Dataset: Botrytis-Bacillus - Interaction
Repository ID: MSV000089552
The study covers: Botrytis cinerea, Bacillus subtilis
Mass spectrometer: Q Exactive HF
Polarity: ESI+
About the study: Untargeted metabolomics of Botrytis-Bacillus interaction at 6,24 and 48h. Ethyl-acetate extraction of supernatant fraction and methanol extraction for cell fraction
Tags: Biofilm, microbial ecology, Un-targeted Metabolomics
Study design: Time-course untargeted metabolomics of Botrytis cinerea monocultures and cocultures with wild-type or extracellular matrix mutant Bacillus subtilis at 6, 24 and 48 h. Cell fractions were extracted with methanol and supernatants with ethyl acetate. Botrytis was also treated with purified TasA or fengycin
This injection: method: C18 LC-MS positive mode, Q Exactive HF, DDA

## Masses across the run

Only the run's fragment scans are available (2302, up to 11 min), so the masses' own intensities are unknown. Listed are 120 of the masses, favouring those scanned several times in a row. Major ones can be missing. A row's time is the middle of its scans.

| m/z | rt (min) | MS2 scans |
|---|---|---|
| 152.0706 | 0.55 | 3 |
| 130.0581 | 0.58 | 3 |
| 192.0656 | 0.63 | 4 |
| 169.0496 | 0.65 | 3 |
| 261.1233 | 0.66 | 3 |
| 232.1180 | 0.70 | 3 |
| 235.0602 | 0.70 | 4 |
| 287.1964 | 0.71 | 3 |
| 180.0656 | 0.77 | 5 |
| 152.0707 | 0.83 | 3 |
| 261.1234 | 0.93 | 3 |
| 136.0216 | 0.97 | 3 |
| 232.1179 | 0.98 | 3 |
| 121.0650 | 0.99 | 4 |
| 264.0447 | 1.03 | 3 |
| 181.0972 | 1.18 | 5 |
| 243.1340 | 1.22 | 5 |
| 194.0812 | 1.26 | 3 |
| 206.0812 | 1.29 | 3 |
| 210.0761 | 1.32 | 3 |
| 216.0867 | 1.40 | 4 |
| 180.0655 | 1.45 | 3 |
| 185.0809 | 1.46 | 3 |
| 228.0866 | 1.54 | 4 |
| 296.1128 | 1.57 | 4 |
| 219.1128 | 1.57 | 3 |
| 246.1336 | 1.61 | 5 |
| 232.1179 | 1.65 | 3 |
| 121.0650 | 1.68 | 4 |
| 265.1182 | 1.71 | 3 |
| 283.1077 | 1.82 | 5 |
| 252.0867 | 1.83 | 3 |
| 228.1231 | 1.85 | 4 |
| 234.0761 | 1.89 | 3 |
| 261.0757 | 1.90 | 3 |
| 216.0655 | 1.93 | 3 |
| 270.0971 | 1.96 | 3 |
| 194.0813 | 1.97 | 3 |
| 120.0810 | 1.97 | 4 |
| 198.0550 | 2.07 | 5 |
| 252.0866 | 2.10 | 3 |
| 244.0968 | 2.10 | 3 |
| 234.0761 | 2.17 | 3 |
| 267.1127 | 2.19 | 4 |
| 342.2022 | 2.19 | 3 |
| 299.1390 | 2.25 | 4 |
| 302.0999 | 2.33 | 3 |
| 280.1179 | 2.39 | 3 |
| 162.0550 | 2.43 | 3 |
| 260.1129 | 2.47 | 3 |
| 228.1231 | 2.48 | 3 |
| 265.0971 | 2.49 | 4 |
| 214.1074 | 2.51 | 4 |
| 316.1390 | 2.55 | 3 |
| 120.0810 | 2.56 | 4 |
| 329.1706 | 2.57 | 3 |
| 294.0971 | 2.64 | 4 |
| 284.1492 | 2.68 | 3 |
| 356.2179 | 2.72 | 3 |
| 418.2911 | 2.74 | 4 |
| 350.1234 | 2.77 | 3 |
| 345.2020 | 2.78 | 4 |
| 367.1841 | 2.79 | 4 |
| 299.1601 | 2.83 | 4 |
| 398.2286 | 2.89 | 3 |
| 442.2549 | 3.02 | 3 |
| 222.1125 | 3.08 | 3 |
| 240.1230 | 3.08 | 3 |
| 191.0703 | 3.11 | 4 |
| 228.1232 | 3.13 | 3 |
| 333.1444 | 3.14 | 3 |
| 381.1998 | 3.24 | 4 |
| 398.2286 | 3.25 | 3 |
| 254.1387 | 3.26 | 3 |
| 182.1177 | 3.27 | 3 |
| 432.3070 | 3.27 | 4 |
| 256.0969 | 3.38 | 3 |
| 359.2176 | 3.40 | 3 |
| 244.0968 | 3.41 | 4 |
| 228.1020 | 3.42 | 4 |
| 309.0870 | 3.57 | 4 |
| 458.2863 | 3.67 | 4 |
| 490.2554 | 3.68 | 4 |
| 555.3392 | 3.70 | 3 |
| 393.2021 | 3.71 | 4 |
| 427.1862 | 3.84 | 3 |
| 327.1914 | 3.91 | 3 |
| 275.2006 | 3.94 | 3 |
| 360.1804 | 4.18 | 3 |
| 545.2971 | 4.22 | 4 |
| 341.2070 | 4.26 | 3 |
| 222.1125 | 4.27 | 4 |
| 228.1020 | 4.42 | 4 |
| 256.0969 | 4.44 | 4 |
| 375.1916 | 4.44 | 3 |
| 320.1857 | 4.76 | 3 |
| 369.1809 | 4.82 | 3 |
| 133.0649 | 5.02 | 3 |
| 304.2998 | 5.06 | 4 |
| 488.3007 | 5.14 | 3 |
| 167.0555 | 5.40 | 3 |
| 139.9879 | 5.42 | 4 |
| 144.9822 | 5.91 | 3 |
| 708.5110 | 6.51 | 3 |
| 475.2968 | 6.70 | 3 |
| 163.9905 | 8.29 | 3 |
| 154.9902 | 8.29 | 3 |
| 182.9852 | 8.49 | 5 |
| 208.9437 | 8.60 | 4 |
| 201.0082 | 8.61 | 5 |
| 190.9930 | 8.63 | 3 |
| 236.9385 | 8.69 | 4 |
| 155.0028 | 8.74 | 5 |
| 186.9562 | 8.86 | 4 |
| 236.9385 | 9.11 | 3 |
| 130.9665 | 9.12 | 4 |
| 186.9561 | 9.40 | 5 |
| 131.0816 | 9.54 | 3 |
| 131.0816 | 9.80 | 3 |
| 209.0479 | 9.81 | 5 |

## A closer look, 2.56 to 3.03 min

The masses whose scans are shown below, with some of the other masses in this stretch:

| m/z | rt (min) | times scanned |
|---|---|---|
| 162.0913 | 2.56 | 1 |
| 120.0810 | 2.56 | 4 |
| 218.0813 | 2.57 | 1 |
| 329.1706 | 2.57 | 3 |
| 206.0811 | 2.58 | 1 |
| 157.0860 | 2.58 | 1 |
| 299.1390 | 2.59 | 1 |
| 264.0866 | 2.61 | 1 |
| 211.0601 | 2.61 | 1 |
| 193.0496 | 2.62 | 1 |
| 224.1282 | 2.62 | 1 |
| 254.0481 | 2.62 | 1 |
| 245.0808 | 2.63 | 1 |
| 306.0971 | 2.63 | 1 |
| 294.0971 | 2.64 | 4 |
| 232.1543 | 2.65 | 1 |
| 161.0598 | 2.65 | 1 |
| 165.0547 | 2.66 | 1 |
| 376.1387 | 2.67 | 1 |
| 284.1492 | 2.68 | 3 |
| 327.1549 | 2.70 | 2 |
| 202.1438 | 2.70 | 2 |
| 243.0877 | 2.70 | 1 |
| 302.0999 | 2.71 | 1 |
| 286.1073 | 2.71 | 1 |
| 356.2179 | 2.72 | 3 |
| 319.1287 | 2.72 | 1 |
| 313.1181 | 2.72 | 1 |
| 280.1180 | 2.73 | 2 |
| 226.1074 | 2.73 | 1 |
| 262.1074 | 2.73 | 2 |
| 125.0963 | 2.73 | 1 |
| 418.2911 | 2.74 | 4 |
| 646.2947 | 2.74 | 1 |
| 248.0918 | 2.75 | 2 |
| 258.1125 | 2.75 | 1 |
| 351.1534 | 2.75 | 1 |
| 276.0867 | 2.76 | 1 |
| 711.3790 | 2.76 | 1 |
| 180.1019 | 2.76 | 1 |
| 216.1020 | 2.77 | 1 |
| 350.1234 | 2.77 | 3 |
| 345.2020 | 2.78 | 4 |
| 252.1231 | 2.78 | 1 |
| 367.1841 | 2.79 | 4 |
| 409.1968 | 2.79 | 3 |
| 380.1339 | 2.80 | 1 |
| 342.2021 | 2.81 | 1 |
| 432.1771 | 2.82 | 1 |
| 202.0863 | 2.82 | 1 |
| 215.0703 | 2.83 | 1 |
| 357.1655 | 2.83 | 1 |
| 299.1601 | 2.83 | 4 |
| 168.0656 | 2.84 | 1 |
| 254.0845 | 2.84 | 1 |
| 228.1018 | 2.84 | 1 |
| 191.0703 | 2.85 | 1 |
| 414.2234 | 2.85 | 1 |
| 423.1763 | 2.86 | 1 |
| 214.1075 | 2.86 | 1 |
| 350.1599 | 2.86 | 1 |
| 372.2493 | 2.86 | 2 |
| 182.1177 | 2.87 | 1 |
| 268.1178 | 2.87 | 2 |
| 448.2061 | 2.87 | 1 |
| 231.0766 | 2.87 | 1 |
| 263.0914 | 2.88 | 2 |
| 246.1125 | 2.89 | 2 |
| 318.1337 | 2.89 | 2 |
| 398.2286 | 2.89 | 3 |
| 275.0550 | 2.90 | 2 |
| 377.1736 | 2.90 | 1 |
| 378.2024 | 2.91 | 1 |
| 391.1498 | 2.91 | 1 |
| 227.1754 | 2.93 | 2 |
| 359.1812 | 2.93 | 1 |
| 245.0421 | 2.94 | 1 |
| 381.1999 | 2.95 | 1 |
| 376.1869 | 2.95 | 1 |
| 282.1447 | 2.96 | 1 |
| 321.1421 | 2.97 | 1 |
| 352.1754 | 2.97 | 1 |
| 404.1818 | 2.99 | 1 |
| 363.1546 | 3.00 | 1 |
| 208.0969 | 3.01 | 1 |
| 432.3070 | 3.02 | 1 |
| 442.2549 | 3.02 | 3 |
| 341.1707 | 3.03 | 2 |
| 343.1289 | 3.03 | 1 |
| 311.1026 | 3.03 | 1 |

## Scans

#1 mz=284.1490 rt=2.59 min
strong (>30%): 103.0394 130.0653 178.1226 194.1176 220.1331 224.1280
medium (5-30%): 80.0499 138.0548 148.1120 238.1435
Composition C14H22NO5+; not identified further. Likely class: Carboxylic acids and derivatives.
Peak formulas, by exact mass: 238.1435 = C13H20NO3+ (loss of CH2O2) | 224.1280 = C12H18NO3+ (loss of C2H4O2) | 220.1331 = C13H18NO2+ (loss of CH2O2 + H2O) | 194.1176 = C11H16NO2+ (loss of C3H6O3) | 178.1226 = C11H16NO+ | 148.1120 = C10H14N+ | 138.0548 = C7H8NO2+ | 130.0653 = C9H8N+ | 103.0394 = C4H7O3+ | 80.0499 = C5H6N+

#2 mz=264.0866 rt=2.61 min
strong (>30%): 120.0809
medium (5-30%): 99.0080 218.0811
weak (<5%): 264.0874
Likely O=C(O)C=CC(=O)NC(Cc1ccccc1)C(=O)O (C13H13NO5, [M+H]+). Likely class: Carboxylic acids and derivatives.
Peak formulas, by exact mass: 264.0874 = precursor | 218.0811 = C12H12NO3+ (loss of CH2O2) | 120.0809 = C8H10N+ phenylalanine immonium | 99.0080 = C4H3O3+ (*C(=O)C=CC(=O)O)
Structure candidates for C13H13NO5 [M+H]+, most likely first: O=C(O)C=CC(=O)NC(Cc1ccccc1)C(=O)O (0.77) | something else (0.23)

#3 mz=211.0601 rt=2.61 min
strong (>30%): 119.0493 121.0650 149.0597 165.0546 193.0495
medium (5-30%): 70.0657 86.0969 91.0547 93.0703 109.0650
Ion C10H11O5+; neutral C10H10O5, RDBE 6; structure open.
Peak formulas, by exact mass: 193.0495 = C10H9O4+ (loss of H2O) | 165.0546 = C9H9O3+ (loss of CH2O2) | 149.0597 = C9H9O2+ (loss of CH2O3) | 121.0650 = C8H9O+ (loss of C2H2O4) | 119.0493 = C8H7O+ (loss of C2H4O4) | 109.0650 = C7H9O+ | 93.0703 = C7H9+ | 91.0547 = C7H7+

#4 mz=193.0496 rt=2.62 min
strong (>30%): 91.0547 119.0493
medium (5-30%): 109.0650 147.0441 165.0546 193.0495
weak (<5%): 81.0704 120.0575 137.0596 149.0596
Composition C10H9O4+; not identified further.
Peak formulas, by exact mass: 193.0495 = precursor | 165.0546 = C9H9O3+ (loss of CO) | 147.0441 = C9H7O2+ (loss of CH2O2) | 119.0493 = C8H7O+ (loss of C2H2O3) | 109.0650 = C7H9O+ (loss of C3O3) | 91.0547 = C7H7+

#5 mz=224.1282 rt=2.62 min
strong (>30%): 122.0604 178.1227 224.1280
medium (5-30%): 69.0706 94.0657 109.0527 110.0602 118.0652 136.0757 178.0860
Composition C12H18NO3+; not identified further. Likely class: Carboxylic acids and derivatives.
Peak formulas, by exact mass: 224.1280 = precursor | 178.1227 = C11H16NO+ (loss of CH2O2) | 178.0860 = C10H12NO2+ (loss of C2H6O) | 136.0757 = C8H10NO+ (loss of C4H8O2) | 122.0604 = C7H8NO+ | 118.0652 = C8H8N+ | 110.0602 = C6H8NO+ | 109.0527 = C6H7NO+• | 94.0657 = C6H8N+ | 69.0706 = C5H9+

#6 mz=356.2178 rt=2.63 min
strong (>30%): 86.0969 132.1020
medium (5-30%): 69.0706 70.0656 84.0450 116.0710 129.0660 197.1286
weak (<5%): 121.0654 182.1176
Composition C17H30N3O5+; not identified further.
Peak formulas, by exact mass: 197.1286 = C10H17N2O2+ | 182.1176 = C10H16NO2+ | 132.1020 = C6H14NO2+ | 129.0660 = C5H9N2O2+ | 121.0654 = C8H9O+ | 116.0710 = C5H10NO2+ | 86.0969 = C5H12N+ | 84.0450 = C4H6NO+ | 70.0656 = C4H8N+ | 69.0706 = C5H9+

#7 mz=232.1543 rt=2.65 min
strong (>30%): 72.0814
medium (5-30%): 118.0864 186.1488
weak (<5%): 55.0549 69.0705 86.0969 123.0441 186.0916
Composition C11H22NO4+; not identified further. Likely class: Carboxylic acids and derivatives.
Peak formulas, by exact mass: 186.1488 = C10H20NO2+ (loss of CH2O2) | 118.0864 = C5H12NO2+ | 72.0814 = C4H10N+

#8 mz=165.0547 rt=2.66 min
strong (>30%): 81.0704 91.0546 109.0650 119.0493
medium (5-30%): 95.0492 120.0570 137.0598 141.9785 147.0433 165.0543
Composition C9H9O3+; not identified further.
Peak formulas, by exact mass: 165.0543 = precursor | 137.0598 = C8H9O2+ (loss of CO) | 120.0570 = C8H8O+• | 119.0493 = C8H7O+ (loss of CH2O2) | 109.0650 = C7H9O+ (loss of C2O2) | 95.0492 = C6H7O+ (loss of C3H2O2) | 91.0546 = C7H7+ (loss of C2H2O3) | 81.0704 = C6H9+ (loss of C3O3)

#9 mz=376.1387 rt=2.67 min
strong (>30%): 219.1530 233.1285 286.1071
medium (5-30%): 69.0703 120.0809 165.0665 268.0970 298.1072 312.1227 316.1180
Losses from the precursor: C2H4O2 to 316.1180, CH2O2 + H2O to 312.1227. Fragments with one fitting formula: 120.0809 C8H10N+, 69.0703 C5H9+. Often a marker: 120.0809 (phenylalanine immonium); isomers are possible.

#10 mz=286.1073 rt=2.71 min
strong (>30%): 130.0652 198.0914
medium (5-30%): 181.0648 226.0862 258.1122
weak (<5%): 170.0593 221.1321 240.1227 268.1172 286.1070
Composition C16H16NO4+; not identified further.
Peak formulas, by exact mass: 286.1070 = precursor | 258.1122 = C15H16NO3+ (loss of CO) | 226.0862 = C14H12NO2+ (loss of C2H4O2) | 198.0914 = C13H12NO+ (loss of C3H4O3) | 181.0648 = C13H9O+ | 130.0652 = C9H8N+

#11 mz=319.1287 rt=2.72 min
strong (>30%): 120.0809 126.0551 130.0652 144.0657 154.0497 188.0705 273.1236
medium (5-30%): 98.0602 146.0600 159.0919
Likely formula C16H18N2O5 ([M+H]+, ion C16H19N2O5+). Likely class: Carboxylic acids and derivatives.
Peak formulas, by exact mass: 273.1236 = C15H17N2O3+ (loss of CH2O2) | 188.0705 = C11H10NO2+ | 159.0919 = C10H11N2+ | 154.0497 = C7H8NO3+ | 146.0600 = C9H8NO+ | 144.0657 = C6H10NO3+ | 130.0652 = C9H8N+ | 126.0551 = C6H8NO2+ | 120.0809 = C8H10N+ | 98.0602 = C5H8NO+

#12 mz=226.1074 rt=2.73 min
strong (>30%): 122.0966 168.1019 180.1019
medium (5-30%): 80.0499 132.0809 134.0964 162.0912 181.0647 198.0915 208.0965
Likely formula C11H15NO4 ([M+H]+, ion C11H16NO4+). Likely class: Carboxylic acids and derivatives.
Peak formulas, by exact mass: 208.0965 = C11H14NO3+ (loss of H2O) | 180.1019 = C10H14NO2+ (loss of CH2O2) | 168.1019 = C9H14NO2+ (loss of C2H2O2) | 162.0912 = C10H12NO+ (loss of CH2O2 + H2O) | 134.0964 = C9H12N+ (loss of C2H4O4) | 132.0809 = C9H10N+ (loss of C2H6O4) | 122.0966 = C8H12N+ | 80.0499 = C5H6N+

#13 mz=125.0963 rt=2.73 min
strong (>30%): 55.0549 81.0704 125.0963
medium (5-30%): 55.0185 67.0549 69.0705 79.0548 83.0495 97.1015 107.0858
Composition C8H13O+; not identified further.
Peak formulas, by exact mass: 125.0963 = precursor | 107.0858 = C8H11+ (loss of H2O) | 97.1015 = C7H13+ (loss of CO) | 83.0495 = C5H7O+ (loss of C3H6) | 81.0704 = C6H9+ (loss of C2H4O) | 79.0548 = C6H7+ (loss of C2H6O) | 69.0705 = C5H9+ (loss of C3H4O) | 67.0549 = C5H7+ (loss of C3H6O) | 55.0549 = C4H7+ (loss of C4H6O) | 55.0185 = C3H3O+ (loss of C5H10)

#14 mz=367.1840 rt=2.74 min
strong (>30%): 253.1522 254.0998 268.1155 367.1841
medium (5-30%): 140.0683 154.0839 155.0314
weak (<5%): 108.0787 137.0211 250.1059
Likely formula C16H28N2O6 ([M+Na]+, ion C16H28N2NaO6+). Likely class: Carboxylic acids and derivatives.
Peak formulas, by exact mass: 367.1841 = precursor | 268.1155 = C11H19NNaO5+ (loss of C5H9NO) | 254.0998 = C10H17NNaO5+ | 253.1522 = C11H22N2NaO3+ | 250.1059 = C11H17NNaO4+ | 155.0314 = C5H8NaO4+ | 154.0839 = C6H13NNaO2+ | 140.0683 = C5H11NNaO2+ | 137.0211 = C5H6NaO3+
Structure candidates for C16H28N2O6 [M+Na]+, most likely first: CC(C)CC(NC(=O)CCCC(=O)O)C(=O)NC(C(=O)O)C(C)C (in silico) (0.07) | CC(C)CC(NC(=O)C(NC(=O)CCCC(=O)O)C(C)C)C(=O)O (in silico) (0.03) | something else (0.90)

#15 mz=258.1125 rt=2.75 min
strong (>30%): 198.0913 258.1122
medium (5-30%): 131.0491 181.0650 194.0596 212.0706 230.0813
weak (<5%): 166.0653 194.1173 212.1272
Composition C15H16NO3+; not identified further.
Peak formulas, by exact mass: 258.1122 = precursor | 230.0813 = C13H12NO3+ (loss of C2H4) | 212.0706 = C13H10NO2+ (loss of C2H6O) | 198.0913 = C13H12NO+ (loss of C2H4O2) | 194.0596 = C13H8NO+ | 181.0650 = C13H9O+ (loss of C2H7NO2) | 166.0653 = C12H8N+ (loss of C3H8O3) | 131.0491 = C9H7O+

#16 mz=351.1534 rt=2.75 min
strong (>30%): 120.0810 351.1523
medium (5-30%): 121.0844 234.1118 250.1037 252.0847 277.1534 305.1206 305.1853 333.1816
Likely formula C15H24N2O6 ([M+Na]+, ion C15H24N2NaO6+). Likely class: Carboxylic acids and derivatives. Another ion of the same compound would help confirm this.
Peak formulas, by exact mass: 351.1523 = precursor | 277.1534 = C13H22N2NaO3+ (loss of C2H2O3) | 252.0847 = C10H15NNaO5+ (loss of C5H9NO) | 120.0810 = C8H10N+

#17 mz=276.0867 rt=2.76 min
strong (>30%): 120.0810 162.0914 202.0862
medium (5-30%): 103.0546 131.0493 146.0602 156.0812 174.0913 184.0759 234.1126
Composition C14H14NO5+; not identified further. Likely class: Carboxylic acids and derivatives.
Peak formulas, by exact mass: 202.0862 = C12H12NO2+ (loss of C2H2O3) | 184.0759 = C12H10NO+ (loss of C2H4O4) | 174.0913 = C11H12NO+ | 162.0914 = C10H12NO+ | 156.0812 = C11H10N+ | 146.0602 = C9H8NO+ | 131.0493 = C9H7O+ | 120.0810 = C8H10N+ | 103.0546 = C8H7+

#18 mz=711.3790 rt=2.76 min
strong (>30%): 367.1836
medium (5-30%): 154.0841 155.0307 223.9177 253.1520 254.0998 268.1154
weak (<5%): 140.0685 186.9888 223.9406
Elutes with scan 14, and the two masses fit one molecule, C16H28N2O6, as [M+Na]+ there and [2M+Na]+ here. The ion is then C32H56N4NaO12+.
Peak formulas, by exact mass: 155.0307 = C2H7N2O6+ | 154.0841 = C6H13NNaO2+ | 140.0685 = C5H11NNaO2+

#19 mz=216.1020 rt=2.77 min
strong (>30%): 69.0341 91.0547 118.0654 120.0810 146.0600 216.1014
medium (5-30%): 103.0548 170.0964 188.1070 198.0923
Composition C13H14NO2+; not identified further.
Peak formulas, by exact mass: 216.1014 = precursor | 198.0923 = C13H12NO+ (loss of H2O) | 188.1070 = C12H14NO+ (loss of CO) | 170.0964 = C12H12N+ (loss of CH2O2) | 146.0600 = C9H8NO+ (loss of C4H6O) | 120.0810 = C8H10N+ (loss of C5H4O2) | 118.0654 = C8H8N+ (loss of C5H6O2) | 103.0548 = C8H7+ | 91.0547 = C7H7+ | 69.0341 = C4H5O+

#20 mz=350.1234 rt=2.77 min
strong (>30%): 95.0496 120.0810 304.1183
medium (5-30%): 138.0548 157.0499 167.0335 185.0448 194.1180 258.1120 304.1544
Likely formula C17H19NO7 ([M+H]+, ion C17H20NO7+).
Peak formulas, by exact mass: 304.1183 = C16H18NO5+ (loss of CH2O2) | 194.1180 = C11H16NO2+ | 185.0448 = C8H9O5+ | 167.0335 = C8H7O4+ | 157.0499 = C7H9O4+ | 138.0548 = C7H8NO2+ | 120.0810 = C8H10N+ | 95.0496 = C6H7O+

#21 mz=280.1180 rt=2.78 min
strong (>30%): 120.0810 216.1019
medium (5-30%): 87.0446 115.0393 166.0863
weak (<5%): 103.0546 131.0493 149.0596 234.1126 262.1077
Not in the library, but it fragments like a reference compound (CCC(=O)NC(Cc1ccccc1)C(=O)O) offset by +58.0055 = +C2H2O2. So [M+H]+ of C14H17NO5. The formula is firmer than the structure.
Peak formulas, by exact mass: 234.1126 = C13H16NO3+ (loss of CH2O2) | 166.0863 = C9H12NO2+ | 149.0596 = C9H9O2+ | 131.0493 = C9H7O+ | 120.0810 = C8H10N+ | 115.0393 = C5H7O3+ | 103.0546 = C8H7+

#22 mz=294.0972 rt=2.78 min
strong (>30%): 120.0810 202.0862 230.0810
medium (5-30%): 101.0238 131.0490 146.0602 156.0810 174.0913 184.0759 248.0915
Likely formula C14H15NO6 ([M+H]+, ion C14H16NO6+). Likely class: Carboxylic acids and derivatives.
Peak formulas, by exact mass: 248.0915 = C13H14NO4+ (loss of CH2O2) | 230.0810 = C13H12NO3+ (loss of CH2O2 + H2O) | 202.0862 = C12H12NO2+ (loss of C2H4O4) | 184.0759 = C12H10NO+ | 174.0913 = C11H12NO+ | 156.0810 = C11H10N+ | 146.0602 = C9H8NO+ | 131.0490 = C9H7O+ | 120.0810 = C8H10N+ | 101.0238 = C4H5O3+
Structure candidates for C14H15NO6 [M+H]+, most likely first: O=C(O)CCC(=O)C(=O)NC(Cc1ccccc1)C(=O)O (in silico) (0.19) | O=C(CCC(=O)C(=O)O)NC(Cc1ccccc1)C(=O)O (in silico) (0.03) | something else (0.78)

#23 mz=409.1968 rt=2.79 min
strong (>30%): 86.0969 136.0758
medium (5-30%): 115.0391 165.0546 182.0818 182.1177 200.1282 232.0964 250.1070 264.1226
Likely formula C20H28N2O7 ([M+H]+, ion C20H29N2O7+). Likely class: Carboxylic acids and derivatives.
Peak formulas, by exact mass: 250.1070 = C13H16NO4+ | 200.1282 = C10H18NO3+ | 182.1177 = C10H16NO2+ | 182.0818 = C9H12NO3+ | 165.0546 = C9H9O3+ | 136.0758 = C8H10NO+ | 115.0391 = C5H7O3+ | 86.0969 = C5H12N+

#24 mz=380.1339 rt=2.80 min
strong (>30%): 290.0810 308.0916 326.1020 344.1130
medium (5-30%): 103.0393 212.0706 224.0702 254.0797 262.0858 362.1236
Formula C18H21NO8 ([M+H]+), rings plus double bonds: 9. No structure assigned.
Peak formulas, by exact mass: 362.1236 = C18H20NO7+ (loss of H2O) | 344.1130 = C18H18NO6+ (loss of 2 H2O) | 326.1020 = C18H16NO5+ (loss of 3 H2O) | 308.0916 = C18H14NO4+ | 290.0810 = C18H12NO3+ | 254.0797 = C12H14O6+• | 212.0706 = C13H10NO2+ | 103.0393 = C4H7O3+

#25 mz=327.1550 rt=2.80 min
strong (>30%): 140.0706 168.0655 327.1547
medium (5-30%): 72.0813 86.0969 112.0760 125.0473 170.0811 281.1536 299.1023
Likely formula C15H22N2O6 ([M+H]+, ion C15H23N2O6+). Likely class: Carboxylic acids and derivatives.
Peak formulas, by exact mass: 327.1547 = precursor | 170.0811 = C8H12NO3+ | 168.0655 = C8H10NO3+ | 140.0706 = C7H10NO2+ | 112.0760 = C6H10NO+ | 86.0969 = C5H12N+ | 72.0813 = C4H10N+

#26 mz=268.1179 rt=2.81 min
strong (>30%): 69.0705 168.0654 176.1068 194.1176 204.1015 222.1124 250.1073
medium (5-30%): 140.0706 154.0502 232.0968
Composition C13H18NO5+; not identified further. May be an in-source fragment.
Peak formulas, by exact mass: 250.1073 = C13H16NO4+ (loss of H2O) | 232.0968 = C13H14NO3+ (loss of 2 H2O) | 222.1124 = C12H16NO3+ (loss of CH2O2) | 204.1015 = C12H14NO2+ (loss of CH2O2 + H2O) | 194.1176 = C11H16NO2+ (loss of C2H2O3) | 176.1068 = C11H14NO+ (loss of C2H4O4) | 168.0654 = C8H10NO3+ | 154.0502 = C7H8NO3+ | 140.0706 = C7H10NO2+ | 69.0705 = C5H9+

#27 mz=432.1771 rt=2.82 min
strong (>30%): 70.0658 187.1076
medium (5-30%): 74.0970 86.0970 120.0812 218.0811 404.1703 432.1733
Likely formula C21H25N3O7 ([M+H]+, ion C21H26N3O7+).
Peak formulas, by exact mass: 432.1733 = precursor | 218.0811 = C12H12NO3+ | 187.1076 = C8H15N2O3+ | 120.0812 = C8H10N+ | 86.0970 = C5H12N+ | 74.0970 = C4H12N+ | 70.0658 = C4H8N+
Structure candidates for C21H25N3O7 [M+H]+, most likely first: CC(NC(=O)C1CCCN1C(=O)C(Cc1ccccc1)NC(=O)C=CC(=O)O)C(=O)O (in silico) (0.10) | something else (0.90)

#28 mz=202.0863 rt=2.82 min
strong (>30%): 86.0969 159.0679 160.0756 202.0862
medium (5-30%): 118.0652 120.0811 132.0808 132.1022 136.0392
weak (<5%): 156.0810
Composition C12H12NO2+; not identified further.
Peak formulas, by exact mass: 202.0862 = precursor | 160.0756 = C10H10NO+ (loss of C2H2O) | 159.0679 = C10H9NO+• | 156.0810 = C11H10N+ (loss of CH2O2) | 136.0392 = C7H6NO2+ (loss of C5H6) | 132.0808 = C9H10N+ (loss of C3H2O2) | 120.0811 = C8H10N+ (loss of C4H2O2) | 118.0652 = C8H8N+ (loss of C4H4O2)

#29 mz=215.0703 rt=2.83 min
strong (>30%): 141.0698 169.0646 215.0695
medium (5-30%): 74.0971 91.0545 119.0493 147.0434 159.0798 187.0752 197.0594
Composition C13H11O3+; not identified further.
Peak formulas, by exact mass: 215.0695 = precursor | 197.0594 = C13H9O2+ (loss of H2O) | 187.0752 = C12H11O2+ (loss of CO) | 169.0646 = C12H9O+ (loss of CH2O2) | 159.0798 = C11H11O+ (loss of C2O2) | 147.0434 = C9H7O2+ (loss of C4H4O) | 141.0698 = C11H9+ (loss of C2H2O3) | 119.0493 = C8H7O+ (loss of C5H4O2) | 91.0545 = C7H7+

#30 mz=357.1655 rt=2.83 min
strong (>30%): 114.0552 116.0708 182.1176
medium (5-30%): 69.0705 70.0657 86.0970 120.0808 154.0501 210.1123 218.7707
Likely formula C16H24N2O7 ([M+H]+, ion C16H25N2O7+).
Peak formulas, by exact mass: 210.1123 = C11H16NO3+ | 182.1176 = C10H16NO2+ | 154.0501 = C7H8NO3+ | 120.0808 = C8H10N+ | 116.0708 = C5H10NO2+ | 114.0552 = C5H8NO2+ | 86.0970 = C5H12N+ | 70.0657 = C4H8N+ | 69.0705 = C5H9+

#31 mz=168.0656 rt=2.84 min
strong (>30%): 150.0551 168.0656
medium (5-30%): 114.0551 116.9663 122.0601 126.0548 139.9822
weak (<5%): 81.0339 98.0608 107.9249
Composition C8H10NO3+; not identified further.
Peak formulas, by exact mass: 168.0656 = precursor | 150.0551 = C8H8NO2+ (loss of H2O) | 126.0548 = C6H8NO2+ (loss of C2H2O) | 122.0601 = C7H8NO+ (loss of CH2O2) | 114.0551 = C5H8NO2+ (loss of C3H2O) | 98.0608 = C5H8NO+ (loss of C3H2O2) | 81.0339 = C5H5O+ (loss of C3H5NO2)

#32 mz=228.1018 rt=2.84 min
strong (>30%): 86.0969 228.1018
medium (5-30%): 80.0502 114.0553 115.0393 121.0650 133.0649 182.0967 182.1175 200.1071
Composition C14H14NO2+; not identified further.
Peak formulas, by exact mass: 228.1018 = precursor | 200.1071 = C13H14NO+ (loss of CO) | 182.0967 = C13H12N+ (loss of CH2O2) | 133.0649 = C9H9O+ (loss of C5H5NO) | 121.0650 = C8H9O+ | 114.0553 = C5H8NO2+ | 80.0502 = C5H6N+

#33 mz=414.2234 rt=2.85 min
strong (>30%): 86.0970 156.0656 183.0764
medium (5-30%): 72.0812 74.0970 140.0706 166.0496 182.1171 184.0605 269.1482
Ranked ion formulas (unconfirmed): C19H32N3O7+, score 0.56. If right, neutral C19H31N3O7, [M+H]+. Under C19H32N3O7+: assigned ions: 184.0605 C8H10NO4+, 183.0764 C8H11N2O3+, 182.1171 C10H16NO2+, 166.0496 C8H8NO3+, 156.0656 C7H10NO3+, 140.0706 C7H10NO2+, 86.0970 C5H12N+, 74.0970 C4H12N+, 72.0812 C4H10N+.

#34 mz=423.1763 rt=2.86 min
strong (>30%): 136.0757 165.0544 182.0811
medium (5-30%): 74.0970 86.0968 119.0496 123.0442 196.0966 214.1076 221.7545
Likely formula C20H26N2O8 ([M+H]+, ion C20H27N2O8+). Likely class: Carboxylic acids and derivatives.
Peak formulas, by exact mass: 214.1076 = C10H16NO4+ | 196.0966 = C10H14NO3+ | 182.0811 = C9H12NO3+ | 165.0544 = C9H9O3+ | 136.0757 = C8H10NO+ | 123.0442 = C7H7O2+ | 119.0496 = C8H7O+ | 86.0968 = C5H12N+ | 74.0970 = C4H12N+

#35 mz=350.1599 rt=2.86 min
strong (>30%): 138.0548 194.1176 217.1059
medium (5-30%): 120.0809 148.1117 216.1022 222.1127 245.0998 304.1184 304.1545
Likely formula C18H23NO6 ([M+H]+, ion C18H24NO6+).
Peak formulas, by exact mass: 304.1545 = C17H22NO4+ (loss of CH2O2) | 304.1184 = C16H18NO5+ (loss of C2H6O) | 222.1127 = C12H16NO3+ | 216.1022 = C13H14NO2+ | 194.1176 = C11H16NO2+ | 148.1117 = C10H14N+ | 138.0548 = C7H8NO2+ | 120.0809 = C8H10N+

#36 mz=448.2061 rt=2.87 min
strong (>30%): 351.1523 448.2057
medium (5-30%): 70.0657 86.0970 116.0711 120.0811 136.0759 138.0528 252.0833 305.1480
Fragments with one fitting formula: 136.0759 C8H10NO+, 120.0811 C8H10N+, 116.0711 C5H10NO2+, 86.0970 C5H12N+, 70.0657 C4H8N+. Often a marker: 136.0759 (tyrosine immonium), 86.0970 (leucine or isoleucine immonium), 70.0657 (proline immonium); isomers are possible.

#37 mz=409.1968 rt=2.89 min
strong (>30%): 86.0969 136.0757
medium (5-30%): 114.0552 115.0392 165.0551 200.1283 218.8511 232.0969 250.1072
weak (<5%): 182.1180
Likely formula C20H28N2O7 ([M+H]+, ion C20H29N2O7+). Likely class: Carboxylic acids and derivatives.
Peak formulas, by exact mass: 250.1072 = C13H16NO4+ | 232.0969 = C13H14NO3+ | 200.1283 = C10H18NO3+ | 182.1180 = C10H16NO2+ | 165.0551 = C9H9O3+ | 136.0757 = C8H10NO+ | 115.0392 = C5H7O3+ | 114.0552 = C5H8NO2+ | 86.0969 = C5H12N+

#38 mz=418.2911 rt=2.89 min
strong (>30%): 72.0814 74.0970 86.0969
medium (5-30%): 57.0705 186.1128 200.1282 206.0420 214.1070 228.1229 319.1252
Likely formula C20H36N2O6 ([M+NH4]+, ion C20H40N3O6+).
Peak formulas, by exact mass: 228.1229 = C11H18NO4+ | 214.1070 = C10H16NO4+ | 206.0420 = C5H8N3O6+ | 200.1282 = C10H18NO3+ | 186.1128 = C9H16NO3+ | 86.0969 = C5H12N+ | 74.0970 = C4H12N+ | 72.0814 = C4H10N+ | 57.0705 = C4H9+

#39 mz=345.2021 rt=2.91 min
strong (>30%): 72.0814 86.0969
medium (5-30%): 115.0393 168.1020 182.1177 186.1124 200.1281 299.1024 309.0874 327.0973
Comes out with scan 14, and the two masses fit one molecule, C16H28N2O6, as [M+Na]+ there and [M+H]+ here. That would make the ion C16H29N2O6+.
Peak formulas, by exact mass: 200.1281 = C10H18NO3+ | 186.1124 = C9H16NO3+ | 182.1177 = C10H16NO2+ | 168.1020 = C9H14NO2+ | 115.0393 = C5H7O3+ | 86.0969 = C5H12N+ | 72.0814 = C4H10N+

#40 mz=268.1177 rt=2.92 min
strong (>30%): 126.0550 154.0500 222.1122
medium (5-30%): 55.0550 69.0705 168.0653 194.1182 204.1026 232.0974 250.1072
Composition C13H18NO5+; not identified further. Likely class: Carboxylic acids and derivatives. May be an in-source fragment.
Peak formulas, by exact mass: 250.1072 = C13H16NO4+ (loss of H2O) | 232.0974 = C13H14NO3+ (loss of 2 H2O) | 222.1122 = C12H16NO3+ (loss of CH2O2) | 204.1026 = C12H14NO2+ (loss of CH2O2 + H2O) | 194.1182 = C11H16NO2+ (loss of C2H2O3) | 168.0653 = C8H10NO3+ | 154.0500 = C7H8NO3+ | 126.0550 = C6H8NO2+ | 69.0705 = C5H9+ | 55.0550 = C4H7+

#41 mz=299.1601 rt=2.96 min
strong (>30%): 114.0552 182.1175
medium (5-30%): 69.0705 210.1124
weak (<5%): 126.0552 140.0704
Tentative composition C14H23N2O5+. Likely class: Carboxylic acids and derivatives.
Peak formulas, by exact mass: 210.1124 = C11H16NO3+ (loss of C3H7NO2) | 182.1175 = C10H16NO2+ | 114.0552 = C5H8NO2+ | 69.0705 = C5H9+

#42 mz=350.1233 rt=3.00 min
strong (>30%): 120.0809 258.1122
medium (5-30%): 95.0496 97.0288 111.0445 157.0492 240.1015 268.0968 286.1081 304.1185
Likely formula C17H19NO7 ([M+H]+, ion C17H20NO7+). Likely class: Carboxylic acids and derivatives.
Peak formulas, by exact mass: 304.1185 = C16H18NO5+ (loss of CH2O2) | 286.1081 = C16H16NO4+ (loss of CH2O2 + H2O) | 268.0968 = C16H14NO3+ | 258.1122 = C15H16NO3+ (loss of C2H4O4) | 240.1015 = C15H14NO2+ | 157.0492 = C7H9O4+ | 120.0809 = C8H10N+ | 111.0445 = C6H7O2+ | 97.0288 = C5H5O2+ | 95.0496 = C6H7O+

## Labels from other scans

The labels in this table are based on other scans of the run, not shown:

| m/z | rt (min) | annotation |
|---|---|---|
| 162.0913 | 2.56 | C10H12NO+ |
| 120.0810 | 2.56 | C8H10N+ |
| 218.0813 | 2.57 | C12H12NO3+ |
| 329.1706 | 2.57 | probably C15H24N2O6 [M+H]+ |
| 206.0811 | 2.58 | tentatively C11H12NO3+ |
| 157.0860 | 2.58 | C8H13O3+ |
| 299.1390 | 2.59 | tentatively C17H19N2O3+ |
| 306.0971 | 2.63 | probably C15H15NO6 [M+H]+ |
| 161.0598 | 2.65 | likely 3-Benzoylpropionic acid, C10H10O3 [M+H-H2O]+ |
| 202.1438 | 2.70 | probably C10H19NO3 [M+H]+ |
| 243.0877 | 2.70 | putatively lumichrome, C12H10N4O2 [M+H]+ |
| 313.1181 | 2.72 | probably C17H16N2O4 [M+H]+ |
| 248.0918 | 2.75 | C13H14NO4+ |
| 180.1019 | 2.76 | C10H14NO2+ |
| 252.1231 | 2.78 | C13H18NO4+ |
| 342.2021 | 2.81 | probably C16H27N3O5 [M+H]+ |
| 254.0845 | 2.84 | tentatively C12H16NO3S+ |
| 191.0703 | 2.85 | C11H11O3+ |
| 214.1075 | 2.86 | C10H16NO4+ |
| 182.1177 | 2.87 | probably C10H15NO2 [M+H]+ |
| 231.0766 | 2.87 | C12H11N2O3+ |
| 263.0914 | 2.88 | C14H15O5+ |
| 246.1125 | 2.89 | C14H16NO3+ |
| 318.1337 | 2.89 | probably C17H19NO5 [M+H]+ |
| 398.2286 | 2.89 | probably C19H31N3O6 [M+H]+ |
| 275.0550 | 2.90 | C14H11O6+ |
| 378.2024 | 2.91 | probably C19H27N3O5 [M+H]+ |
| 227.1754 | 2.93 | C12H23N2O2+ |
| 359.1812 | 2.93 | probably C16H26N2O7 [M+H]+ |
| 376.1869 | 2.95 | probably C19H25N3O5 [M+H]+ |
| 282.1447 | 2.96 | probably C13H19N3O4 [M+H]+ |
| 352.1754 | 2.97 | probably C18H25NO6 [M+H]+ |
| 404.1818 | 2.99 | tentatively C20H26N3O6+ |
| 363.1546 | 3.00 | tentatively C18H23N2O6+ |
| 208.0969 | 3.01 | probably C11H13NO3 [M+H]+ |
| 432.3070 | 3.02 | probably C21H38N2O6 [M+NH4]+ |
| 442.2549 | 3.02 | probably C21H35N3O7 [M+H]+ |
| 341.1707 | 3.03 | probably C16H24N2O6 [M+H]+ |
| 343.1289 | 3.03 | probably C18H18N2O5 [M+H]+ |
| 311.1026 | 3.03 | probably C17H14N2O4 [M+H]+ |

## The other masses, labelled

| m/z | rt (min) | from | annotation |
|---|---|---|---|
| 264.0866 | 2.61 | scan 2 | likely O=C(O)C=CC(=O)NC(Cc1ccccc1)C(=O)O, C13H13NO5 [M+H]+ |
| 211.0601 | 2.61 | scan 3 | C10H11O5+ |
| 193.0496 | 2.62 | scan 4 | C10H9O4+ |
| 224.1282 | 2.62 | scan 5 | C12H18NO3+ |
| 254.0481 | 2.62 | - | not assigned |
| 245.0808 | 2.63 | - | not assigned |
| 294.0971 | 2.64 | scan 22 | probably C14H15NO6 [M+H]+ |
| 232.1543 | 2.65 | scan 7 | C11H22NO4+ |
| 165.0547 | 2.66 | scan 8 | C9H9O3+ |
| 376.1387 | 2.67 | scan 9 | not assigned |
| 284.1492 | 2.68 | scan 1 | C14H22NO5+ |
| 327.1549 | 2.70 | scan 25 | probably C15H22N2O6 [M+H]+ |
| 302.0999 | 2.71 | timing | probably [M+Na]+ of the molecule that gives 280.1180 (C14H17NO5) |
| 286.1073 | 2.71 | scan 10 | C16H16NO4+ |
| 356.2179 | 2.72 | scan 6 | C17H30N3O5+ |
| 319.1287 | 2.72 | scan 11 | probably C16H18N2O5 [M+H]+ |
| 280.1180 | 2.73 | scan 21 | probably C14H17NO5 [M+H]+ |
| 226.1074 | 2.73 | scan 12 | probably C11H15NO4 [M+H]+ |
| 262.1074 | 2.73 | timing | probably [M+H-H2O]+ of the molecule that gives 280.1180 (C14H17NO5) |
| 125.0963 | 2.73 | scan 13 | C8H13O+ |
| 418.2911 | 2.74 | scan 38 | probably C20H36N2O6 [M+NH4]+ |
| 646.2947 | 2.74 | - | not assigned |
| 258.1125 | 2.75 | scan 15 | C15H16NO3+ |
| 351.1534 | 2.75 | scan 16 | probably C15H24N2O6 [M+Na]+ |
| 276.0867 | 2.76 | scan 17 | C14H14NO5+ |
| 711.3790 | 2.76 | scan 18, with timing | probably [2M+Na]+ of the molecule that gives 345.2020 (C16H28N2O6) |
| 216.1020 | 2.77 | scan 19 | C13H14NO2+ |
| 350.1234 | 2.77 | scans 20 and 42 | probably C17H19NO7 [M+H]+ |
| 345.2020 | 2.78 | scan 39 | probably C16H28N2O6 [M+H]+ |
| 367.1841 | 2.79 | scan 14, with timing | probably [M+Na]+ of the molecule that gives 345.2020 (C16H28N2O6) |
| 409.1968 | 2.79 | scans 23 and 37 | probably C20H28N2O7 [M+H]+ |
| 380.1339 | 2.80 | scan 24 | probably C18H21NO8 [M+H]+ |
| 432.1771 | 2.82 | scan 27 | probably C21H25N3O7 [M+H]+ |
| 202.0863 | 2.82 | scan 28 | C12H12NO2+ |
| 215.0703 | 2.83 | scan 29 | C13H11O3+ |
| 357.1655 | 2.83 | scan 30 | probably C16H24N2O7 [M+H]+ |
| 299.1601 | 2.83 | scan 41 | tentatively C14H23N2O5+ |
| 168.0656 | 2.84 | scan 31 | C8H10NO3+ |
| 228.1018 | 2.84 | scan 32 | C14H14NO2+ |
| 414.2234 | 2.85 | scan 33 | not assigned |
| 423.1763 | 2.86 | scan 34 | probably C20H26N2O8 [M+H]+ |
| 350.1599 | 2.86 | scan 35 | probably C18H23NO6 [M+H]+ |
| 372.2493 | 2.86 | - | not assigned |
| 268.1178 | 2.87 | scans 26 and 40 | C13H18NO5+ |
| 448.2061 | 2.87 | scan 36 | not assigned |
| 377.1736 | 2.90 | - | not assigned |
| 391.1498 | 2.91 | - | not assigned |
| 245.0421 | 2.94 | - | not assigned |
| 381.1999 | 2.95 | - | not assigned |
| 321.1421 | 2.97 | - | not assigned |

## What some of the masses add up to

- At 2.73 min, 3 masses probably come from one molecule, C14H17NO5: 280.1180 [M+H]+, 302.0999 [M+Na]+ and 262.1074 [M+H-H2O]+.
- At 2.78 min, 3 masses probably come from one molecule, C16H28N2O6: 345.2020 [M+H]+, 367.1841 [M+Na]+ and 711.3790 [2M+Na]+.